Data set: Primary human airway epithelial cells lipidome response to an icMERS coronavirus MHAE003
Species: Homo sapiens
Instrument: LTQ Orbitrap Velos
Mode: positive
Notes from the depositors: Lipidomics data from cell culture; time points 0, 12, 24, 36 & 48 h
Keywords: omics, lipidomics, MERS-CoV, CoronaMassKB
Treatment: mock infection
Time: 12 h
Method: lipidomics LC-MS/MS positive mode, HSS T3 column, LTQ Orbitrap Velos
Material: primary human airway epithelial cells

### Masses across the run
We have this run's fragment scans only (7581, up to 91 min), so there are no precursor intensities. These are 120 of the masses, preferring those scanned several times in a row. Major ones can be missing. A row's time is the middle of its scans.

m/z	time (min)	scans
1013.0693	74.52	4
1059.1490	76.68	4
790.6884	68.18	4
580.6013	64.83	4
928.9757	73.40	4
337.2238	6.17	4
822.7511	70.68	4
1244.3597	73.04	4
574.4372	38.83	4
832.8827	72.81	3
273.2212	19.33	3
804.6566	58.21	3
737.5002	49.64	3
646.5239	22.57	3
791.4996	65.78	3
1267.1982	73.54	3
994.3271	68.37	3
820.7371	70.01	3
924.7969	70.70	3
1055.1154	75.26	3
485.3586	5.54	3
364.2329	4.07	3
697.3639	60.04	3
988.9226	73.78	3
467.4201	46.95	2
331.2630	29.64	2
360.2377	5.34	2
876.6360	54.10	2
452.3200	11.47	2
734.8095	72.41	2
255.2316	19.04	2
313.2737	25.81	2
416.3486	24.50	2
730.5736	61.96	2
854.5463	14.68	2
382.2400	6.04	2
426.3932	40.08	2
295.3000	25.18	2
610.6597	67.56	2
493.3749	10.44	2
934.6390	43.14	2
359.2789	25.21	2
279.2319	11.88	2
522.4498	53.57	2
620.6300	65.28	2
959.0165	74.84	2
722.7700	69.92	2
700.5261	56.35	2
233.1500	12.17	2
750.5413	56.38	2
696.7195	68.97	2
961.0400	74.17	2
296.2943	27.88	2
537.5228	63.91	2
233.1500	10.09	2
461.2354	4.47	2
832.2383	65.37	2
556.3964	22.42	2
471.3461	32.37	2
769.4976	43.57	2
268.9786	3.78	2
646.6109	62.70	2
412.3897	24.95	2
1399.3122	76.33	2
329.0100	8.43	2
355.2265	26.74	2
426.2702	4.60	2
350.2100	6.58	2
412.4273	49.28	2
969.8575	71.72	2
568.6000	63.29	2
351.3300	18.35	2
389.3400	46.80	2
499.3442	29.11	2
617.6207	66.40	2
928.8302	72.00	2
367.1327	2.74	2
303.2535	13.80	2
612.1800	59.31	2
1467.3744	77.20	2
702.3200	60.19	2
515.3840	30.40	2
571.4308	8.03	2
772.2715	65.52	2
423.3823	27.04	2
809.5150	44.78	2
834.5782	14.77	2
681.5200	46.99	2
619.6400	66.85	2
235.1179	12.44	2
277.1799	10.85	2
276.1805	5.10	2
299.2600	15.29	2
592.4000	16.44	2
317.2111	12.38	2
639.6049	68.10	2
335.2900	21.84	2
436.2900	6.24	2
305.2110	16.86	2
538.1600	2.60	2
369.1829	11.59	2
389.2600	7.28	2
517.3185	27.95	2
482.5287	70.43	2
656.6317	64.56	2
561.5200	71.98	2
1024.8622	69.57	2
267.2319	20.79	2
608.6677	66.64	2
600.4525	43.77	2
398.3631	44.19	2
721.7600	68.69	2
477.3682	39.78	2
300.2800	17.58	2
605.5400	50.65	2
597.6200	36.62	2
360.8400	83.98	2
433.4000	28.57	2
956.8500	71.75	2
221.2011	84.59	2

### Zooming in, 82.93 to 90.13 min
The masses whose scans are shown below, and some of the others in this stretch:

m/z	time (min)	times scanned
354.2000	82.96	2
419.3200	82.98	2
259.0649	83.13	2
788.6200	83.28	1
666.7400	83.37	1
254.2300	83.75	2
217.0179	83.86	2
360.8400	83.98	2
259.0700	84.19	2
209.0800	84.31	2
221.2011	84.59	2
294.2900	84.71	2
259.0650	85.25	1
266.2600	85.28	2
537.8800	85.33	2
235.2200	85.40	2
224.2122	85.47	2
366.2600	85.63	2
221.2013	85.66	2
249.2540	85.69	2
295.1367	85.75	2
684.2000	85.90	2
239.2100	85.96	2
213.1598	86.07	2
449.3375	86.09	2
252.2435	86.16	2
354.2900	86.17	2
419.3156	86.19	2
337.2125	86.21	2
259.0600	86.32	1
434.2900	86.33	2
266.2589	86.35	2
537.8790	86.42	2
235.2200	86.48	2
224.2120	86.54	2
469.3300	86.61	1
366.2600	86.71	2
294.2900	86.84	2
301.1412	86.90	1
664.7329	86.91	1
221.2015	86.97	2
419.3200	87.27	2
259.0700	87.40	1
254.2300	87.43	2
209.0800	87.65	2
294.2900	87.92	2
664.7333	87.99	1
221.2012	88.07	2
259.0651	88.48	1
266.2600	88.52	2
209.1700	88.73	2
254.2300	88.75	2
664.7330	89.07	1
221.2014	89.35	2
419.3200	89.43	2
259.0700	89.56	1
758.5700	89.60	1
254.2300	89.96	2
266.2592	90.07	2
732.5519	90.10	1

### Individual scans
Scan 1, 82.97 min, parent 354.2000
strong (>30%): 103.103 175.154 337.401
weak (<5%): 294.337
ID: Tentative composition C15H29N3NaO5+. Some main peaks are unassigned, so the spectrum may be mixed.

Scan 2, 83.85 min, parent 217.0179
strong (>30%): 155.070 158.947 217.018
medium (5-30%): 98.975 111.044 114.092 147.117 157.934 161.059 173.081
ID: Not annotated.

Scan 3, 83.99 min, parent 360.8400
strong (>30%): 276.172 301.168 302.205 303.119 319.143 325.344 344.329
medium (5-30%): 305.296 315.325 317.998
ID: Likely inorganic or metal-containing ion. A better scan would help confirm this.

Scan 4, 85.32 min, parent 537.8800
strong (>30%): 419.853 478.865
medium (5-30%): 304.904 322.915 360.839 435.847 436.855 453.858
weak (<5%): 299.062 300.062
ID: Likely inorganic or metal-containing ion.

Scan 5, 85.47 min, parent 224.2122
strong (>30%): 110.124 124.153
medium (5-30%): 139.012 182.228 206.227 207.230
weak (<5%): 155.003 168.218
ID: The ion is C13H26N3+. A better scan would help confirm this. Some main peaks are unassigned, so the spectrum may be mixed.

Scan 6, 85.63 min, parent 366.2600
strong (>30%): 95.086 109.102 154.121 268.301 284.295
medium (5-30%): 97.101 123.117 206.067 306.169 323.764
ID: Small ions: 123.117 C9H15+, 109.102 C8H13+, 97.101 C7H13+, 95.086 C7H11+.

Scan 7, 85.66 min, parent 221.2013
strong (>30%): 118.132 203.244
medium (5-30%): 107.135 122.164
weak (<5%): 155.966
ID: Tentative composition C14H25N2+. Another ion of the same compound would help confirm this. Some main peaks are unassigned, so the spectrum may be mixed.

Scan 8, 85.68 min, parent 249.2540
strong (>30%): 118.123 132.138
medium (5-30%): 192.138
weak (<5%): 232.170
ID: Small ions: 132.138 C7H18NO+, 118.123 C6H16NO+.

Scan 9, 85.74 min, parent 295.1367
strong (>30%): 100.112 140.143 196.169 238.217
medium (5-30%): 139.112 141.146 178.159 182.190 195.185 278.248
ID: Small ions: 100.112 C6H14N+.

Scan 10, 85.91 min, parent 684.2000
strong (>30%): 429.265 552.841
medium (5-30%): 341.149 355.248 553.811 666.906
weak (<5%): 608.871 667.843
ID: Likely siloxane background ion. A better scan would help confirm this.

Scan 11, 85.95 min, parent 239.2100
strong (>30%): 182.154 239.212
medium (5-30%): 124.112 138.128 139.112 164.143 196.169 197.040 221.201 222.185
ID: C14H27N2O+; most likely C14H26N2O as [M+H]+. No structure assigned.
Assigned peaks: m/z 124.112 C8H14N+ | m/z 138.128 C9H16N+ | m/z 139.112 C9H15O+ | m/z 164.143 C11H18N+ | m/z 182.154 C11H20NO+ | m/z 196.169 C12H22NO+ | m/z 221.201 C14H25N2+ | m/z 222.185 C14H24NO+ | m/z 239.212 C14H27N2O+ (precursor)

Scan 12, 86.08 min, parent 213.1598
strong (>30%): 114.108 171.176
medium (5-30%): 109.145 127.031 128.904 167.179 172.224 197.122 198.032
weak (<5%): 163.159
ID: Tentative composition C11H21N2O2+. Some main peaks are unassigned, so the spectrum may be mixed.

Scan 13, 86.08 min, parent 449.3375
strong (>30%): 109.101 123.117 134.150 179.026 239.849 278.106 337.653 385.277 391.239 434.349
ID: Tentative composition C26H45N2O4+. A better scan would help confirm this.

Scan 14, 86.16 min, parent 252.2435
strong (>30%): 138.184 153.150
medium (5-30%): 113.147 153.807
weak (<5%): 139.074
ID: The ion is C15H30N3+. A better scan would help confirm this. Some main peaks are unassigned, so the spectrum may be mixed.

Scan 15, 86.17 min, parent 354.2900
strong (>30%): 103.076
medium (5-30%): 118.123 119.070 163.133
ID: Small ions: 119.070 C5H11O3+, 118.123 C6H16NO+.

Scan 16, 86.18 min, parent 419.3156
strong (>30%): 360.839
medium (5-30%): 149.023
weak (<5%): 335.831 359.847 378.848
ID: C26H43O4+; most likely C26H42O4 as [M+H]+. No structure assigned. Some main peaks are unassigned, so the spectrum may be mixed.

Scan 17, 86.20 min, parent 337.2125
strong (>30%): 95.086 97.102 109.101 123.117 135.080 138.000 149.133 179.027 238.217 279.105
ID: Small ions: 149.133 C11H17+, 123.117 C9H15+, 109.101 C8H13+, 97.102 C7H13+, 95.086 C7H11+.

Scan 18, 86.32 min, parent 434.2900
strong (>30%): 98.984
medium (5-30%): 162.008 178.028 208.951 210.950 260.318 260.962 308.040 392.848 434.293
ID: Tentative composition C25H40NO5+. A better scan would help confirm this. Some main peaks are unassigned, so the spectrum may be mixed.

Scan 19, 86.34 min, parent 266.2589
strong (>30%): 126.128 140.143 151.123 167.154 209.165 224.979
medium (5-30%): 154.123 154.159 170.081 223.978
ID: Small ions: 167.154 C10H19N2+, 154.159 C10H20N+, 151.123 C9H15N2+, 140.143 C9H18N+, 126.128 C8H16N+. Ranked ion formulas (unconfirmed): C16H32N3+ 0.10.

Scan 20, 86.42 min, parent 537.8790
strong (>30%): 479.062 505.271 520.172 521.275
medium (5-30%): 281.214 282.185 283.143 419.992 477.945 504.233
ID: Likely inorganic or metal-containing ion. A better scan would help confirm this.

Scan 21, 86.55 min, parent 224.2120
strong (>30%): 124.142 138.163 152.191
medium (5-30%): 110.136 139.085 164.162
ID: The ion is C13H26N3+. A better scan would help confirm this. Some main peaks are unassigned, so the spectrum may be mixed.

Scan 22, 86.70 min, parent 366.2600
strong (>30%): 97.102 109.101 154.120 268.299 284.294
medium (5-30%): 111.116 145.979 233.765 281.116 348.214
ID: Small ions: 109.101 C8H13+, 97.102 C7H13+.

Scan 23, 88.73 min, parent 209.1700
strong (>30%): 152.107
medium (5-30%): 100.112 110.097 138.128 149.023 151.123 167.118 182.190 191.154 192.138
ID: No confident match or formula.

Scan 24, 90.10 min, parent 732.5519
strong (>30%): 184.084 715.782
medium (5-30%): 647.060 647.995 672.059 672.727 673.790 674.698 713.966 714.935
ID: Tentative composition C40H79NO8P+. Some main peaks are unassigned, so the spectrum may be mixed.

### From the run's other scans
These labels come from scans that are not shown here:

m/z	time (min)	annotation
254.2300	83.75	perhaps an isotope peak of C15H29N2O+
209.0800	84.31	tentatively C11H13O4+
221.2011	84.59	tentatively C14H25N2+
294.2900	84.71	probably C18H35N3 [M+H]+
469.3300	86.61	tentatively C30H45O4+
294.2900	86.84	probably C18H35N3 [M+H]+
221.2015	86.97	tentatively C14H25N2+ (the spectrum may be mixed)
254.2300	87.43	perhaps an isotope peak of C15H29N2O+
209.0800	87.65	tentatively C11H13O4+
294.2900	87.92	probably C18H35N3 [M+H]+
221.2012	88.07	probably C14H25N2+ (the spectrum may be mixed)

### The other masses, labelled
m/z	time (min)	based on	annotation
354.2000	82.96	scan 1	tentatively C15H29N3NaO5+ (the spectrum may be mixed)
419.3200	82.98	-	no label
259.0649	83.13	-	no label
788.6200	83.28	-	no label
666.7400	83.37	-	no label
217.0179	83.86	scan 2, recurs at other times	no label (perhaps background, or a peak's tail)
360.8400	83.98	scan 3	probably an inorganic or metal-containing ion
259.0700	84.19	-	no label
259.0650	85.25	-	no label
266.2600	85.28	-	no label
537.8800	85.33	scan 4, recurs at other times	probably an inorganic or metal-containing ion (perhaps background, or a peak's tail)
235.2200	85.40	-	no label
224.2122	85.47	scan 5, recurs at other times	probably C13H26N3+ (the spectrum may be mixed) (perhaps background, or a peak's tail)
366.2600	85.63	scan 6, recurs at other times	no label (perhaps background, or a peak's tail)
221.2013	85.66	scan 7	tentatively C14H25N2+ (the spectrum may be mixed)
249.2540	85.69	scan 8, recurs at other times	no label (perhaps background, or a peak's tail)
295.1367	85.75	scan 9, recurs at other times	no label (perhaps background, or a peak's tail)
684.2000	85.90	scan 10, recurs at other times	probably a siloxane background ion (perhaps background, or a peak's tail)
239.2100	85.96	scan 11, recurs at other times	probably C14H26N2O [M+H]+ (perhaps background, or a peak's tail)
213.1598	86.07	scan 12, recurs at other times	tentatively C11H21N2O2+ (the spectrum may be mixed) (perhaps background, or a peak's tail)
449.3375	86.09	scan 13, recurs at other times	tentatively C26H45N2O4+ (perhaps background, or a peak's tail)
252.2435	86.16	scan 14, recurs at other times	probably C15H30N3+ (the spectrum may be mixed) (perhaps background, or a peak's tail)
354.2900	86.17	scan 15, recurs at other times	no label (perhaps background, or a peak's tail)
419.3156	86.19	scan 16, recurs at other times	probably C26H42O4 [M+H]+ (the spectrum may be mixed) (perhaps background, or a peak's tail)
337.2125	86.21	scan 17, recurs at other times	no label (perhaps background, or a peak's tail)
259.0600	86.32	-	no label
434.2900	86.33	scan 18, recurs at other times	tentatively C25H40NO5+ (the spectrum may be mixed) (perhaps background, or a peak's tail)
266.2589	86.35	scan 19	no label
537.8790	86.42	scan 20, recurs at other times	probably an inorganic or metal-containing ion (perhaps background, or a peak's tail)
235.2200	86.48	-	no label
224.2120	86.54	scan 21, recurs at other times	probably C13H26N3+ (the spectrum may be mixed) (perhaps background, or a peak's tail)
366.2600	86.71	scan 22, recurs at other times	no label (perhaps background, or a peak's tail)
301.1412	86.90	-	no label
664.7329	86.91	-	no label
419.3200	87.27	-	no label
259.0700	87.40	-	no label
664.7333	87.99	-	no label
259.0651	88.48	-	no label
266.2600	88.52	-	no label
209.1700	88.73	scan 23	no label
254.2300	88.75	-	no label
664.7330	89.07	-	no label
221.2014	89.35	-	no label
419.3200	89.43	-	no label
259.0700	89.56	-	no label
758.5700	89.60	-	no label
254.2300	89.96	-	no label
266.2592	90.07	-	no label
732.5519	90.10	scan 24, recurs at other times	tentatively C40H79NO8P+ (the spectrum may be mixed) (perhaps background, or a peak's tail)